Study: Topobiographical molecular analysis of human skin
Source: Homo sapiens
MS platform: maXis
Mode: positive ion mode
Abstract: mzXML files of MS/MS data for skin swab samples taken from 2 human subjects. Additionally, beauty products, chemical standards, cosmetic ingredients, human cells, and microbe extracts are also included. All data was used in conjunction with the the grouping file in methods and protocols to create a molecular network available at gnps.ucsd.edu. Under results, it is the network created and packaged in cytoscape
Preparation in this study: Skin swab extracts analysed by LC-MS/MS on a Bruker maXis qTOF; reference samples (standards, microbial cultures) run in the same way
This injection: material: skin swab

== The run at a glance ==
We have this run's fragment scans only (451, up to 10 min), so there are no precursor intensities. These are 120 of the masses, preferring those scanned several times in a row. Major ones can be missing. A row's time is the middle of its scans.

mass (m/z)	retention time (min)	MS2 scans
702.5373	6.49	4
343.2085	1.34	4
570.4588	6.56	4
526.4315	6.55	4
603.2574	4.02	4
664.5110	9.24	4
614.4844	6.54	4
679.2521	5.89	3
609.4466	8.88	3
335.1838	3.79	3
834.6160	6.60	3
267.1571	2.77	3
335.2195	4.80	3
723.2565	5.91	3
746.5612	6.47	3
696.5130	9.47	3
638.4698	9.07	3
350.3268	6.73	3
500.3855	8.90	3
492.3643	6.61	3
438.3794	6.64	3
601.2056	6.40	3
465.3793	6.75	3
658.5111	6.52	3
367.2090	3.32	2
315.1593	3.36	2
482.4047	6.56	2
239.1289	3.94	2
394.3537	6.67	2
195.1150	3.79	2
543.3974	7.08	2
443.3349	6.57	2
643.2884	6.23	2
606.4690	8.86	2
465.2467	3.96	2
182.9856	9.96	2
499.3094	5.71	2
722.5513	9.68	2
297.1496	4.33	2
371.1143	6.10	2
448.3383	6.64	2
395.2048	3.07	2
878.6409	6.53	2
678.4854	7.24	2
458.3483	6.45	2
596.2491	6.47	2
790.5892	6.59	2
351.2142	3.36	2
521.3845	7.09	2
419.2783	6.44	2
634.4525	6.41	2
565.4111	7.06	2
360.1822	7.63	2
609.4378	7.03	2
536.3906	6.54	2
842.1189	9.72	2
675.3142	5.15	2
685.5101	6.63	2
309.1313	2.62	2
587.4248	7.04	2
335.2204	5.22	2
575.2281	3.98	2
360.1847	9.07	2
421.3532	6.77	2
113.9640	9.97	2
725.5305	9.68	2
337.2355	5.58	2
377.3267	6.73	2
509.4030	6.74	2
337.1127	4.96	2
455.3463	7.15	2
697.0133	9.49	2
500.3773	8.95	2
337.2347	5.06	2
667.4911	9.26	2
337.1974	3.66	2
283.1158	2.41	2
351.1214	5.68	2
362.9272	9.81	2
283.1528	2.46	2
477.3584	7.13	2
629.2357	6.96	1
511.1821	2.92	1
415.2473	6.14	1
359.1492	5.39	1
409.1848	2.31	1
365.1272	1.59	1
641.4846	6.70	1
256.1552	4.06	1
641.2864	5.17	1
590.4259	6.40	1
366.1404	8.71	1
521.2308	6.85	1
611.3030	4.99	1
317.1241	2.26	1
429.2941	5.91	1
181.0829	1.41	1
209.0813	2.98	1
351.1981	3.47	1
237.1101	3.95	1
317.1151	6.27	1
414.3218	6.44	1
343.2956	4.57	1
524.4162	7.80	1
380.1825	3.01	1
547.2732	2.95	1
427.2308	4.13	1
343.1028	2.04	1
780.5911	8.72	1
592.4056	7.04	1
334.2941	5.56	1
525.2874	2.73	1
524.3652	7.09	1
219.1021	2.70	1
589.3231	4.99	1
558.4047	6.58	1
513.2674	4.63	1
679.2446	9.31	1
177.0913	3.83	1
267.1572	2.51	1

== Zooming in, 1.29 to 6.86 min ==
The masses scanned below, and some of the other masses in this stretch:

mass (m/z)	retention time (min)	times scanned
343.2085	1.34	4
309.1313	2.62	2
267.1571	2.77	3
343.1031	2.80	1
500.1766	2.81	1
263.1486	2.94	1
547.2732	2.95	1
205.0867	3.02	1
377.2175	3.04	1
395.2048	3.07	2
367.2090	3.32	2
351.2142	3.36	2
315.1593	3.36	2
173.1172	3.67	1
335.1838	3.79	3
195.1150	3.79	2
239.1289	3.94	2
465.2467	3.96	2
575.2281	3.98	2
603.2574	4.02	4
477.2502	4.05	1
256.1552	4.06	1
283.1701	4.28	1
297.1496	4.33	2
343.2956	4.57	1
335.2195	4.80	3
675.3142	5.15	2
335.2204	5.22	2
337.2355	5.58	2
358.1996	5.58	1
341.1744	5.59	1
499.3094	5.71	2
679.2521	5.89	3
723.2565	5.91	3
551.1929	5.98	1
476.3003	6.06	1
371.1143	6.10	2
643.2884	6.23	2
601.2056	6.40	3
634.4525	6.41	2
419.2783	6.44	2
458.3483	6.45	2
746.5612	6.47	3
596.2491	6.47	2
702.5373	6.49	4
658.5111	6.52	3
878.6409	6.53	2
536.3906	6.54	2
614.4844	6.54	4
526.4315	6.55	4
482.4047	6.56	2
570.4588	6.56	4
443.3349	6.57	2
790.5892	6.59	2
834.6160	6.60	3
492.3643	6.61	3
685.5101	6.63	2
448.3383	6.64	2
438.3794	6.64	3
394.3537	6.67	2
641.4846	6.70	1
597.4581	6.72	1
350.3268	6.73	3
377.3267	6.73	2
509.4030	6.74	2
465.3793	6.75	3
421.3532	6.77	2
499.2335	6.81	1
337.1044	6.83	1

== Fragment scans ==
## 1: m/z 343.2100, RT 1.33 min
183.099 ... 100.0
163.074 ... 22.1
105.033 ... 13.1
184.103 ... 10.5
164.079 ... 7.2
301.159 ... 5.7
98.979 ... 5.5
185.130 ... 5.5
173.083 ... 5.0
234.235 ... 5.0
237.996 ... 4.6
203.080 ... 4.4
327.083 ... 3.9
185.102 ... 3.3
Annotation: Composition C16H32NaO6+; not identified further. Estimated probability 0.97.
Peak assignments:
- 301.159: C13H26NaO6+ (C3H6 lost)
- 105.033: C7H5O+

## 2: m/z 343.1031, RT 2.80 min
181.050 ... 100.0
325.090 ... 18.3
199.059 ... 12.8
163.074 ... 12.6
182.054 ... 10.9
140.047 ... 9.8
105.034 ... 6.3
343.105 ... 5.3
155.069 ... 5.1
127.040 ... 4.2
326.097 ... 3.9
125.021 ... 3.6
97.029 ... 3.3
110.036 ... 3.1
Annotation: Composition C15H19O9+; not identified further. May be an in-source fragment. Estimated probability 0.99.
Peak assignments:
- 325.090: C15H17O8+ (H2O lost)
- 199.059: C9H11O5+ (C6H8O4 lost)
- 181.050: C9H9O4+ (C6H10O5 lost)
- 163.074: C10H11O2+ (C5H8O7 lost)
- 155.069: C8H11O3+ (C7H8O6 lost)
- 127.040: C6H7O3+
- 105.034: C7H5O+

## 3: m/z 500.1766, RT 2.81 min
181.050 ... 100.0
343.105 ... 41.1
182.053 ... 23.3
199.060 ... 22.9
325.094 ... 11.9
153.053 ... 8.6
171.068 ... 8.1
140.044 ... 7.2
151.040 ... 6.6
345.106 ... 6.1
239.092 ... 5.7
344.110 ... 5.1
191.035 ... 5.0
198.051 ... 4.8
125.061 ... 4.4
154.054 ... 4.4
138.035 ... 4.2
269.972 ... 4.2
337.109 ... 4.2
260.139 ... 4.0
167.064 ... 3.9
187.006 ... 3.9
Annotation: Composition C22H30NO12+; not identified further. Estimated probability 0.99.
Peak assignments:
- 337.109: C13H21O10+ (C9H9NO2 lost)
- 325.094: C15H17O8+ (C7H13NO4 lost)
- 269.972: C5H4NO12+
- 239.092: C12H15O5+
- 199.060: C9H11O5+
- 181.050: C9H9O4+
- 153.053: C8H9O3+
- 151.040: C8H7O3+
- 125.061: C7H9O2+

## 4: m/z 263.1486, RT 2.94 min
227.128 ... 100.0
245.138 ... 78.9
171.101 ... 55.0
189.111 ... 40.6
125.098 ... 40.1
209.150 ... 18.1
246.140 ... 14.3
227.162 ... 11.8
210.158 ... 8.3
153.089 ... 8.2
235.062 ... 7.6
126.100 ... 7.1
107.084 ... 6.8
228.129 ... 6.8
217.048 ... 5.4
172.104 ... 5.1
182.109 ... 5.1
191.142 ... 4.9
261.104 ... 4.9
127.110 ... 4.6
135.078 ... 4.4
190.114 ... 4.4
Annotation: C12H23O6+; most likely C12H22O6 as [M+H]+. No structure assigned. Estimated probability 0.96.
Peak assignments:
- 245.138: C12H21O5+ (H2O lost)
- 227.128: C12H19O4+ (2 H2O lost)
- 189.111: C9H17O4+ (C3H6O2 lost)
- 171.101: C9H15O3+ (C3H8O3 lost)
- 153.089: C9H13O2+
- 135.078: C9H11O+
- 127.110: C8H15O+ (C4H8O5 lost)
- 107.084: C8H11+

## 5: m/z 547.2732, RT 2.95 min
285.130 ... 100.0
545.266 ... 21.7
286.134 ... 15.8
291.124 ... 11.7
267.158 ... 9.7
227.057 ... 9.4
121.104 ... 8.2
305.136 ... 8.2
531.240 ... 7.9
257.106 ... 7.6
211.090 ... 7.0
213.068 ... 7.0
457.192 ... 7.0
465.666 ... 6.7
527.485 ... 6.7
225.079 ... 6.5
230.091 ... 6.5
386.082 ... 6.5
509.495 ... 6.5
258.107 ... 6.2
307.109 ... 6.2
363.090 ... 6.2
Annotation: Appears at about the same time as scan 4, and together they fit one molecule, C12H22O6, as [M+H]+ there and [2M+Na]+ here. That would make the ion C24H44NaO12+.
Peak assignments:
- 531.240: C23H40NaO12+ (CH4 lost)
- 363.090: C12H20NaO11+ (C12H24O lost)
- 291.124: C16H19O5+

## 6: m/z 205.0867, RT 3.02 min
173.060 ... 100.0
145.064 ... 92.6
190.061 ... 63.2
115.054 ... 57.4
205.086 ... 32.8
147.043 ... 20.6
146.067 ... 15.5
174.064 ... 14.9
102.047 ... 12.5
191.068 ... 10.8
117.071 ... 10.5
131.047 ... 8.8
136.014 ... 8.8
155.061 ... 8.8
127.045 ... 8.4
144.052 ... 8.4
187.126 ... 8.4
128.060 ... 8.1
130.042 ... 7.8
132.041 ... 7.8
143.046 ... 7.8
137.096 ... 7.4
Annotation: Composition C12H13O3+; not identified further. Estimated probability 0.91.
Peak assignments:
- 205.086: precursor
- 191.068: C11H11O3+ (CH2 lost)
- 173.060: C11H9O2+ (CH4O lost)
- 147.043: C9H7O2+ (C3H6O lost)
- 145.064: C10H9O+ (C2H4O2 lost)
- 131.047: C9H7O+ (C3H6O2 lost)
- 115.054: C9H7+ (C3H6O3 lost)

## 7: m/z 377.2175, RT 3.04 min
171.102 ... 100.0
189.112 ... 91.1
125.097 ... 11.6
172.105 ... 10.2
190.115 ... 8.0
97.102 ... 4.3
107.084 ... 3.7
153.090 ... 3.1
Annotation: Composition C18H33O8+; not identified further. Estimated probability 1.00. Class: Fatty Acyls.
Peak assignments:
- 189.112: C9H17O4+ (C9H16O4 lost)
- 171.102: C9H15O3+
- 125.097: C8H13O+
- 97.102: C7H13+

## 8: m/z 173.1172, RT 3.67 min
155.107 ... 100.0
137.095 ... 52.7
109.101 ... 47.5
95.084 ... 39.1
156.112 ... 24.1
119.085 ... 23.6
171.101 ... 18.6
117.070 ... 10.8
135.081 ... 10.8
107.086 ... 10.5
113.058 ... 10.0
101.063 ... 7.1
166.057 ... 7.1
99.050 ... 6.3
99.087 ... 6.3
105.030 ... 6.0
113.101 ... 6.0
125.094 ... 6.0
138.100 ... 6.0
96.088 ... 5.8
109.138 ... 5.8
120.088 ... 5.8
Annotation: C9H17O3+; most likely C9H16O3 as [M+H]+. No structure assigned. Estimated probability 0.91.
Structure candidates for C9H16O3 [M+H]+, most likely first:
- 4-oxononanoic acid, CCCCCC(=O)CCC(=O)O (0.19)
- 6-(2-hydroxybutyl)oxan-2-one, CCC(O)CC1CCCC(=O)O1 (0.06)
- other (0.75)
Peak assignments:
- 155.107: C9H15O2+ (H2O lost)
- 137.095: C9H13O+ (2 H2O lost)
- 125.094: C8H13O+ (CH4O2 lost)
- 119.085: C9H11+ (3 H2O lost)
- 113.058: C6H9O2+ (C3H8O lost)
- 109.101: C8H13+ (CH2O2 + H2O lost)
- 107.086: C8H11+
- 95.084: C7H11+ (C2H6O3 lost)

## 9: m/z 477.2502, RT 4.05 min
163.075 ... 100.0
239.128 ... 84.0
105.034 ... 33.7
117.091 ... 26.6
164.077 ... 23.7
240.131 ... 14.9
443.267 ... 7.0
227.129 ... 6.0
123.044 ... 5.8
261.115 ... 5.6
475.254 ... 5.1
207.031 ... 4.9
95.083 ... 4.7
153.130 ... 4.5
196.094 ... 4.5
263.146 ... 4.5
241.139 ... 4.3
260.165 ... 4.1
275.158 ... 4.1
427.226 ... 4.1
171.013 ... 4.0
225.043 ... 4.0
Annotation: Composition C26H37O8+; not identified further. Estimated probability 0.99. Class: Benzene and substituted derivatives.
Peak assignments:
- 427.226: C22H35O8+ (C4H2 lost)
- 263.146: C12H23O6+
- 239.128: C13H19O4+
- 163.075: C10H11O2+
- 123.044: C7H7O2+
- 117.091: C6H13O2+
- 105.034: C7H5O+
- 95.083: C7H11+

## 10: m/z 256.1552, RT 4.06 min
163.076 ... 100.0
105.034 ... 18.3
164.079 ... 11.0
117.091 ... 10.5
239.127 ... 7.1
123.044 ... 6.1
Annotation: C13H22NO4+; most likely C13H18O4 as [M+NH4]+. No structure assigned. Estimated probability 0.98.
Structure candidates for C13H18O4 [M+NH4]+, most likely first:
- 1-(2-hydroxypropoxy)propan-2-yl benzoate, CC(O)COCC(C)OC(=O)c1ccccc1 (0.28)
- 1-(1-hydroxypropan-2-yloxy)propan-2-yl benzoate, CC(CO)OCC(C)OC(=O)c1ccccc1 (0.09)
- 2-(2-hydroxypropoxy)propyl benzoate, CC(O)COC(C)COC(=O)c1ccccc1 (0.07)
- 2-(1-hydroxypropan-2-yloxy)propyl benzoate, CC(CO)OC(C)COC(=O)c1ccccc1 (0.03)
- other (0.53)
Peak assignments:
- 239.127: C13H19O4+ (NH3 lost)
- 163.076: C10H11O2+
- 123.044: C7H7O2+ (C6H15NO2 lost)
- 117.091: C6H13O2+ (C7H9NO2 lost)
- 105.034: C7H5O+

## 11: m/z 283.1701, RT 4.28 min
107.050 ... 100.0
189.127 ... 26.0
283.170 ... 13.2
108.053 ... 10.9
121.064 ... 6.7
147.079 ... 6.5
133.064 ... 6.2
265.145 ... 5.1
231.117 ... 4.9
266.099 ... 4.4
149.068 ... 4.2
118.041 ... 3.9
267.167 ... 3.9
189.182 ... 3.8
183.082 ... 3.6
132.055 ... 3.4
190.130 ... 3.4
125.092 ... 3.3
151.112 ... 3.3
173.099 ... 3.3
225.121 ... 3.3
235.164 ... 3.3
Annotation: Composition C19H23O2+; not identified further. Estimated probability 1.00.
Structure candidates for C19H24O3 [M+H-H2O]+, most likely first:
- Centrolobol, Oc1ccc(CCCCC(O)CCc2ccc(O)cc2)cc1 (0.10)
- other (0.90)
Peak assignments:
- 283.170: precursor
- 231.117: C18H15+
- 189.127: C13H17O+ (C6H6O lost)
- 147.079: C10H11O+ (C9H12O lost)
- 133.064: C9H9O+ (C10H14O lost)
- 121.064: C8H9O+ (C11H14O lost)
- 107.050: C7H7O+ (C12H16O lost)

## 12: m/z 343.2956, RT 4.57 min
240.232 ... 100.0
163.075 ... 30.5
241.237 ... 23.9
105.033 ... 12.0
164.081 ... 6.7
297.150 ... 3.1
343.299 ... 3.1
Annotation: Composition C19H39N2O3+; not identified further. Estimated probability 1.00.
Peak assignments:
- 240.232: C15H30NO+ (C4H9NO2 lost)
- 163.075: C10H11O2+
- 105.033: C7H5O+

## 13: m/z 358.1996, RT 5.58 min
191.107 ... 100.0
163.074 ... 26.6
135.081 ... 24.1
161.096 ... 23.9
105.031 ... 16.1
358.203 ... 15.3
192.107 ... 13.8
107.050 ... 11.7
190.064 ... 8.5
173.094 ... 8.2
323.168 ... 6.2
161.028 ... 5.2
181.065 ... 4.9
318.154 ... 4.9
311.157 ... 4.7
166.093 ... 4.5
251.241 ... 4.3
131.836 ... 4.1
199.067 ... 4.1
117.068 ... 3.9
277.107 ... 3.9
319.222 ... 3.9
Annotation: Composition C21H28NO4+; not identified further. Estimated probability 0.98. Class: Benzene and substituted derivatives.
Peak assignments:
- 358.203: precursor
- 191.107: C12H15O2+ (C9H13NO2 lost)
- 190.064: C14H8N+
- 181.065: C13H9O+ (C8H19NO3 lost)
- 173.094: C12H13O+ (C9H15NO3 lost)
- 163.074: C10H11O2+ (C11H17NO2 lost)
- 161.096: C11H13O+ (C10H15NO3 lost)
- 135.081: C9H11O+
- 107.050: C7H7O+
- 105.031: C7H5O+

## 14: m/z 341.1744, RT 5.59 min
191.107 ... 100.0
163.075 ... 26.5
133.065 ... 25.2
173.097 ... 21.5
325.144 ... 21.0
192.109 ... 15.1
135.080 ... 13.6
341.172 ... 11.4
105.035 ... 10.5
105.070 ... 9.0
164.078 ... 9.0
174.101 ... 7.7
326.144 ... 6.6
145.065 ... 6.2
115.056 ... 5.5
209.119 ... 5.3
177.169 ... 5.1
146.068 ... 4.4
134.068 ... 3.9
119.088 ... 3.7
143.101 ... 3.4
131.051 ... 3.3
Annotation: [M+H]+ of C21H24O4; best candidate, uncertain: Bisphenol A diglycidyl ether, CC(C)(c1ccc(OCC2CO2)cc1)c1ccc(OCC2CO2)cc1. This scan alone may not settle the call. Estimated probability 0.51.
Structure candidates for C21H24O4 [M+H]+, most likely first:
- Bisphenol A diglycidyl ether, CC(C)(c1ccc(OCC2CO2)cc1)c1ccc(OCC2CO2)cc1 (0.51)
- CC(C)(c1ccc(OCC2CO2)cc1)c1ccc(C2COOC2)cc1 (0.07)
- CC(C)(c1ccc(OCC2CO2)cc1)c1ccc(OC2COC2)cc1 (0.03)
- CC(C)(c1ccc(OCC2CO2)cc1)c1ccc(OC2CCO2)cc1 (0.03)
- other (0.36)
Peak assignments:
- 341.172: precursor
- 325.144: C20H21O4+ (CH4 lost)
- 191.107: C12H15O2+ (C9H10O2 lost)
- 173.097: C12H13O+ (C9H12O3 lost)
- 163.075: C10H11O2+ (C11H14O2 lost)
- 145.065: C10H9O+ (C11H16O3 lost)
- 135.080: C9H11O+
- 133.065: C9H9O+
- 105.070: C8H9+

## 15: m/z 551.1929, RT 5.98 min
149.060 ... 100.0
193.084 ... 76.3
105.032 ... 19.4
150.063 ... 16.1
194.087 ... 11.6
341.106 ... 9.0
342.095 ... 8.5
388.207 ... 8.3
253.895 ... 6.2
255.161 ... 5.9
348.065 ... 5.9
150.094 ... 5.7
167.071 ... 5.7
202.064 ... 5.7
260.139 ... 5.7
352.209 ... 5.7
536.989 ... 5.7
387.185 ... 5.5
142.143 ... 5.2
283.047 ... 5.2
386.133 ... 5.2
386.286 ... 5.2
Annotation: C30H31O10+; most likely C30H30O10 as [M+H]+. No structure assigned. Estimated probability 0.91.
Structure candidates for C30H30O10 [M+H]+, most likely first:
- O=C(OCCOCCOC(=O)c1ccccc1C(=O)OCCOCCOC(=O)c1ccccc1)c1ccccc1 (in silico) (0.22)
- other (0.78)
Peak assignments:
- 255.161: C14H23O4+
- 193.084: C11H13O3+
- 167.071: C9H11O3+
- 149.060: C9H9O2+
- 105.032: C7H5O+

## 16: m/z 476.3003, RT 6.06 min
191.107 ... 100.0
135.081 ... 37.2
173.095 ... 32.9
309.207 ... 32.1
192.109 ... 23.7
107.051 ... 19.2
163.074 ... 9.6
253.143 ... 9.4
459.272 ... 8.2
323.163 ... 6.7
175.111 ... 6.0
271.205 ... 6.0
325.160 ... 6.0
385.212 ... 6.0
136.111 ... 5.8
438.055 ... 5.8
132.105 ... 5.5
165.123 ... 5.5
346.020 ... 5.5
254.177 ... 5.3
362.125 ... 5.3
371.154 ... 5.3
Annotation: Composition C27H42NO6+; not identified further. Estimated probability 1.00.
Peak assignments:
- 459.272: C27H39O6+ (NH3 lost)
- 325.160: C17H25O6+ (C10H17N lost)
- 271.205: C19H27O+
- 253.143: C14H21O4+
- 191.107: C12H15O2+
- 175.111: C12H15O+
- 173.095: C12H13O+
- 163.074: C10H11O2+
- 135.081: C9H11O+

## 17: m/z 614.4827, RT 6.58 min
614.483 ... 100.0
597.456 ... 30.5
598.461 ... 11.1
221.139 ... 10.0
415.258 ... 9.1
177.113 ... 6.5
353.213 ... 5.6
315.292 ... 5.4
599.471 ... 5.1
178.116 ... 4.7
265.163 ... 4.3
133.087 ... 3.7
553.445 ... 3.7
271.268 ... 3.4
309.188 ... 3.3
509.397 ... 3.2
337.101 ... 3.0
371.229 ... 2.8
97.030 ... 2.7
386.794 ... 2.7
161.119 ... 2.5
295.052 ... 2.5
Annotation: Composition C31H68NO10+; not identified further. Estimated probability 0.98.
Peak assignments:
- 614.483: precursor
- 597.456: C31H65O10+ (NH3 lost)
- 509.397: C27H57O8+ (C4H11NO2 lost)
- 371.229: C16H35O9+
- 309.188: C14H29O7+
- 265.163: C12H25O6+
- 221.139: C10H21O5+

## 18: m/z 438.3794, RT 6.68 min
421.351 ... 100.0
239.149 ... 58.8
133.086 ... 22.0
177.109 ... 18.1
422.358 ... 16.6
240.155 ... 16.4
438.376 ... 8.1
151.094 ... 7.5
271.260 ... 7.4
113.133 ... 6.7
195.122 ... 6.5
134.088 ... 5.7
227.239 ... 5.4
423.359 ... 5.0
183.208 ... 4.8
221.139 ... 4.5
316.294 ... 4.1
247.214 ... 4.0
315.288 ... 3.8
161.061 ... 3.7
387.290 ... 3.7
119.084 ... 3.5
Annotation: C23H52NO6+; most likely C23H48O6 as [M+NH4]+. No structure assigned. Estimated probability 0.92. Class: Organooxygen compounds.
Structure candidates for C23H48O6 [M+NH4]+, most likely first:
- 2-[2-[2-[2-(2-tridecoxyethoxy)ethoxy]ethoxy]ethoxy]ethanol, CCCCCCCCCCCCCOCCOCCOCCOCCOCCO (0.37)
- CCCCCCCCCCC(C)COCCOCCOCCOCCOCCO (in silico) (0.03)
- other (0.60)
Peak assignments:
- 438.376: precursor
- 421.351: C23H49O6+ (NH3 lost)
- 239.149: C10H23O6+ (C13H29N lost)
- 195.122: C8H19O5+
- 183.208: C13H27+
- 151.094: C6H15O4+
- 113.133: C8H17+

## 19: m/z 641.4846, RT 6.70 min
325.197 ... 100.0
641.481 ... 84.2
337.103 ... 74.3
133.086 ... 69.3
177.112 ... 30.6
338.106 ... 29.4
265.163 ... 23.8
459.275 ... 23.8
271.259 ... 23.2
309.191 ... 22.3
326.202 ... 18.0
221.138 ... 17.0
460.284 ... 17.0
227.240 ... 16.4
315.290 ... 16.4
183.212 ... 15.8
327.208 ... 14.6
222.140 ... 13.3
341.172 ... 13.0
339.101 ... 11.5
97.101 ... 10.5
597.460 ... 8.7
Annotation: C33H69O11+; most likely C33H68O11 as [M+H]+. No structure assigned. Estimated probability 0.90.
Structure candidates for C33H68O11 [M+H]+, most likely first:
- C13-Alcohol-10-ethoxylate, CCCCCCCCCCCCCOCCOCCOCCOCCOCCOCCOCCOCCOCCOCCO (0.24)
- CC(C)CCCCCCCCCCOCCOCCOCCOCCOCCOCCOCCOCCOCCOCCO (0.04)
- other (0.72)
Peak assignments:
- 641.481: precursor
- 597.460: C31H65O10+ (C2H4O lost)
- 459.275: C20H43O11+ (C13H26 lost)
- 315.290: C19H39O3+
- 309.191: C14H29O7+
- 271.259: C17H35O2+
- 265.163: C12H25O6+
- 221.138: C10H21O5+
- 177.112: C8H17O4+
- 133.086: C6H13O3+
- 97.101: C7H13+

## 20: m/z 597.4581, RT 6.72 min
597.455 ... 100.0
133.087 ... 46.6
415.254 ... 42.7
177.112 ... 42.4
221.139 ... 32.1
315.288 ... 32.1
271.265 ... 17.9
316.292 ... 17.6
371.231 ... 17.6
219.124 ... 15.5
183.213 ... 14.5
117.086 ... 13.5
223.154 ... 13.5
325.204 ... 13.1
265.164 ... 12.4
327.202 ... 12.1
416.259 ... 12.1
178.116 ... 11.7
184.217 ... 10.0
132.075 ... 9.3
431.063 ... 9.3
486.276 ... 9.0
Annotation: C31H65O10+; most likely C31H64O10 as [M+H]+. No structure assigned. Estimated probability 0.87. Class: Organooxygen compounds.
Structure candidates for C31H64O10 [M+H]+, most likely first:
- CCCCCCCCCCCCCOCCOCCOCCOCCOCCOCCOCCOCCOCCO (0.15)
- CC(C)CCCCCCCCCCOCCOCCOCCOCCOCCOCCOCCOCCOCCO (0.05)
- other (0.80)
Peak assignments:
- 597.455: precursor
- 415.254: C18H39O10+ (C13H26 lost)
- 327.202: C14H31O8+
- 315.288: C19H39O3+
- 265.164: C12H25O6+
- 223.154: C10H23O5+
- 221.139: C10H21O5+
- 219.124: C10H19O5+
- 177.112: C8H17O4+
- 133.087: C6H13O3+

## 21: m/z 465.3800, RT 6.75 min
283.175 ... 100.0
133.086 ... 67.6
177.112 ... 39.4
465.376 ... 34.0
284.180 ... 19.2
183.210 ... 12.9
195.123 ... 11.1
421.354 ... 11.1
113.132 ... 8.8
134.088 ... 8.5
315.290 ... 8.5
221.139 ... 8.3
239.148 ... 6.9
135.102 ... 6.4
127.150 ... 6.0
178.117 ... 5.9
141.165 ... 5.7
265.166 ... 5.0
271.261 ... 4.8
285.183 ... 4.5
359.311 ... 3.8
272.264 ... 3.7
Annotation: C25H53O7+; most likely C25H52O7 as [M+H]+. No structure assigned. Estimated probability 0.93.
Structure candidates for C25H52O7 [M+H]+, most likely first:
- CCCCCCCCCCCCCOCCOCCOCCOCCOCCOCCO (0.08)
- CCCCCCCCC(CCCC)OCCOCCOCCOCCOCCOCCO (0.04)
- CCCCCCCC(CCCCC)OCCOCCOCCOCCOCCOCCO (0.04)
- CCCCCCCCCCCC(C)OCCOCCOCCOCCOCCOCCO (in silico) (0.03)
- other (0.81)
Peak assignments:
- 465.376: precursor
- 421.354: C23H49O6+ (C2H4O lost)
- 315.290: C19H39O3+ (C6H14O4 lost)
- 283.175: C12H27O7+ (C13H26 lost)
- 271.261: C17H35O2+ (C8H18O5 lost)
- 265.166: C12H25O6+
- 239.148: C10H23O6+
- 195.123: C8H19O5+
- 183.210: C13H27+
- 135.102: C6H15O3+
- 113.132: C8H17+

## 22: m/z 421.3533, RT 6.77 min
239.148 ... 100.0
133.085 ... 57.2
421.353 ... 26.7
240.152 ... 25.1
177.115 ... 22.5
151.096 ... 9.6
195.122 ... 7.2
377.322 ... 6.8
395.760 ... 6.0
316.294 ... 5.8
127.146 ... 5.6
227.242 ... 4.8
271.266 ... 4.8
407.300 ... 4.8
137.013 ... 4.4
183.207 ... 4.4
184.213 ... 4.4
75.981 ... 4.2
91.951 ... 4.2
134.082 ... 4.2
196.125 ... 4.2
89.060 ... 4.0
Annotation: C23H49O6+; most likely C23H48O6 as [M+H]+. No structure assigned. Estimated probability 0.93.
Structure candidates for C23H48O6 [M+H]+, most likely first:
- 2-[2-[2-[2-(2-tridecoxyethoxy)ethoxy]ethoxy]ethoxy]ethanol, CCCCCCCCCCCCCOCCOCCOCCOCCOCCO (0.46)
- CC(C)CC(C)CC(C)CC(C)COCCOCCOCCOCCOCCO (0.04)
- CC(C)CC(C)CCCC(C)CCOCCOCCOCCOCCOCCO (0.03)
- other (0.47)
Peak assignments:
- 421.353: precursor
- 377.322: C21H45O5+ (C2H4O lost)
- 239.148: C10H23O6+ (C13H26 lost)
- 195.122: C8H19O5+
- 151.096: C6H15O4+
- 127.146: C9H19+

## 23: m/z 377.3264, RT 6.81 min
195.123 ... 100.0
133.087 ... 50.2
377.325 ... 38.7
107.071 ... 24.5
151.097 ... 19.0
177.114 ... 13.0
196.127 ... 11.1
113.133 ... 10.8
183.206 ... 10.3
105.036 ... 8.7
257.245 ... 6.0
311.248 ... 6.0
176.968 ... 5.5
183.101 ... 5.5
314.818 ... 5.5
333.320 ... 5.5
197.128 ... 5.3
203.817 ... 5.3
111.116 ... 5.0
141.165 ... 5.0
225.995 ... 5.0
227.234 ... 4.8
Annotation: [M+H]+ of C21H44O5; a weak lead is 2-[2-[2-(2-tridecoxyethoxy)ethoxy]ethoxy]ethanol, CCCCCCCCCCCCCOCCOCCOCCOCCO or something close to it. Estimated probability 0.51.
Peak assignments:
- 377.325: precursor
- 257.245: C16H33O2+ (C5H12O3 lost)
- 227.234: C15H31O+ (C6H14O4 lost)
- 195.123: C8H19O5+ (C13H26 lost)
- 151.097: C6H15O4+
- 113.133: C8H17+
- 111.116: C8H15+
- 107.071: C4H11O3+

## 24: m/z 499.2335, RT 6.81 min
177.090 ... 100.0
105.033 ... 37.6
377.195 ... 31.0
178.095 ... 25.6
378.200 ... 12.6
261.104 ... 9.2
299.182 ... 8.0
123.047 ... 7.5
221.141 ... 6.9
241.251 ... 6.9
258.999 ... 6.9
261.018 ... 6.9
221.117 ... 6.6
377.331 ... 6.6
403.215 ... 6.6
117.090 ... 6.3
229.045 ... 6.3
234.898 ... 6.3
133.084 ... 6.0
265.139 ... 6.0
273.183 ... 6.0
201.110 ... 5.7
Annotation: Best ion formula, uncertain: C28H35O8+. Estimated probability 0.68.
Peak assignments:
- 377.195: C21H29O6+ (C7H6O2 lost)
- 299.182: C16H27O5+
- 273.183: C18H25O2+
- 265.139: C15H21O4+
- 221.117: C13H17O3+
- 201.110: C10H17O4+
- 177.090: C11H13O2+
- 117.090: C6H13O2+
- 105.033: C7H5O+

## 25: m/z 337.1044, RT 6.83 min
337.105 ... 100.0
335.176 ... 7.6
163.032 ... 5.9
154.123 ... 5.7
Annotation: Best ion formula, uncertain: C20H17O5+. May be an in-source fragment.

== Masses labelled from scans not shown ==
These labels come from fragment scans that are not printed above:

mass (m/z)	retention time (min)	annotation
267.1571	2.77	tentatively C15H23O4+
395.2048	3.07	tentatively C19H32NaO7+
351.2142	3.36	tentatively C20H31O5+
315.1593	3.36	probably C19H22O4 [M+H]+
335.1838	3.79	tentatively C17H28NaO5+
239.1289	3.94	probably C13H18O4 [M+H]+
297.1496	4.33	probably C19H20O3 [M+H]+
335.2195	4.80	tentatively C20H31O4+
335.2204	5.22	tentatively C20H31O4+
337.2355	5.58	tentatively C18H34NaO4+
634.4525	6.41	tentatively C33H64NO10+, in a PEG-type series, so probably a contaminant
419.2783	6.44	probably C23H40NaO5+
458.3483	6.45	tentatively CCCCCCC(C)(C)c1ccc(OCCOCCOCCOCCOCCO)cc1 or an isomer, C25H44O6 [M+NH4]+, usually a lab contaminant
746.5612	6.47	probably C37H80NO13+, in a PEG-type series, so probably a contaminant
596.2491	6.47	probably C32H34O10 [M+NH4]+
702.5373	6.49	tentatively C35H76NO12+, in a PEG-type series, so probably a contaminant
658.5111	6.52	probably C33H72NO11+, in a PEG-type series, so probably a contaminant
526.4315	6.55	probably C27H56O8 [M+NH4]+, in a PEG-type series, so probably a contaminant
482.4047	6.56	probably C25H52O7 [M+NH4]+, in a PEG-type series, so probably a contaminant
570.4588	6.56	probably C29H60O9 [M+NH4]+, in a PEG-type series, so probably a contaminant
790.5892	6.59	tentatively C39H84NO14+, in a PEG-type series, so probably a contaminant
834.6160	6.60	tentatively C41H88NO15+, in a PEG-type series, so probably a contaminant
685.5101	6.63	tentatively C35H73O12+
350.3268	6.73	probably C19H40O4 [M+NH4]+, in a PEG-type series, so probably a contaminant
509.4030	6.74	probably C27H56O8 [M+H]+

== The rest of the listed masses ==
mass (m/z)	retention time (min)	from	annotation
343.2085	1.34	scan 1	C16H32NaO6+
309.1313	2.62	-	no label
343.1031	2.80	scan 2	C15H19O9+
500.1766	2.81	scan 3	C22H30NO12+
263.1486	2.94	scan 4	probably C12H22O6 [M+H]+
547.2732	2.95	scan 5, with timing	probably [2M+Na]+ of the molecule that gives 263.1486 (C12H22O6)
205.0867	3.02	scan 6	C12H13O3+
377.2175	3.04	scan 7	C18H33O8+
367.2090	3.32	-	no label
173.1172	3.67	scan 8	probably C9H16O3 [M+H]+
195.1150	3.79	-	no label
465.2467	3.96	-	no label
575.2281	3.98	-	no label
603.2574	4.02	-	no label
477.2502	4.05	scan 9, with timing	probably [2M+H]+ of the molecule that gives 256.1552 (C13H18O4)
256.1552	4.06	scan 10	probably C13H18O4 [M+NH4]+
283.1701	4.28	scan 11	C19H23O2+
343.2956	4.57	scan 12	C19H39N2O3+
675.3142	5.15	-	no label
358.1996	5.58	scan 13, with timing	probably [M+NH4]+ of the molecule that gives 341.1744 (tentatively Bisphenol A diglycidyl ether), usually a lab contaminant
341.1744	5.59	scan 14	tentatively Bisphenol A diglycidyl ether, C21H24O4 [M+H]+, usually a lab contaminant
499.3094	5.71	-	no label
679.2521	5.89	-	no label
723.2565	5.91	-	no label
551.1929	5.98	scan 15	probably C30H30O10 [M+H]+
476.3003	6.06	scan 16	C27H42NO6+
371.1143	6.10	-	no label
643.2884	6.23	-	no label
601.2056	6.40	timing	probably [M+Na]+ of the molecule that gives 596.2491 (C32H34O10)
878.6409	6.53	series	probably a PEG-type polymer or detergent, in a series 44.026 Da apart in neutral mass
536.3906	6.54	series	probably a PEG-type polymer or detergent, in a series 44.026 Da apart in neutral mass
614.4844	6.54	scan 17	C31H68NO10+, in a PEG-type series, so probably a contaminant
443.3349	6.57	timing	probably [M+Na]+ of the molecule that gives 438.3794 (C23H48O6), in a PEG-type series, so probably a contaminant
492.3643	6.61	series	probably a PEG-type polymer or detergent, in a series 44.026 Da apart in neutral mass
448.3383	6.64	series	probably a PEG-type polymer or detergent, in a series 44.026 Da apart in neutral mass
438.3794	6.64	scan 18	probably C23H48O6 [M+NH4]+, in a PEG-type series, so probably a contaminant
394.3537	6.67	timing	probably [M+NH4]+ of the molecule that gives 377.3267 (C21H44O5), usually a lab contaminant
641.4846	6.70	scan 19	probably C33H68O11 [M+H]+
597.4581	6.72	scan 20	probably C31H64O10 [M+H]+
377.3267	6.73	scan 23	tentatively 2-[2-[2-(2-tridecoxyethoxy)ethoxy]ethoxy]ethanol or an isomer, C21H44O5 [M+H]+, usually a lab contaminant
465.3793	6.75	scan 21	probably C25H52O7 [M+H]+
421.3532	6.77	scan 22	probably C23H48O6 [M+H]+
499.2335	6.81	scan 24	tentatively C28H35O8+
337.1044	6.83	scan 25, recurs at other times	tentatively C20H17O5+ (perhaps background, or a peak's tail)

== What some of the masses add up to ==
- At 2.94 min, 2 masses probably come from one molecule, C12H22O6: 263.1486 [M+H]+ and 547.2732 [2M+Na]+.
- At 4.06 min, 2 masses probably come from one molecule, C13H18O4: 256.1552 [M+NH4]+ and 477.2502 [2M+H]+.
- At 5.59 min, 2 masses probably come from one molecule, tentatively Bisphenol A diglycidyl ether (C21H24O4), usually a lab contaminant: 341.1744 [M+H]+ and 358.1996 [M+NH4]+.
- At 6.47 min, 2 masses probably come from one molecule, C32H34O10: 596.2491 [M+NH4]+ and 601.2056 [M+Na]+.
- At 6.64 min, 2 masses probably come from one molecule, C23H48O6, in a PEG-type series, so probably a contaminant: 438.3794 [M+NH4]+ and 443.3349 [M+Na]+.
- At 6.73 min, 2 masses probably come from one molecule, tentatively 2-[2-[2-(2-tridecoxyethoxy)ethoxy]ethoxy]ethanol or an isomer (C21H44O5), usually a lab contaminant: 377.3267 [M+H]+ and 394.3537 [M+NH4]+.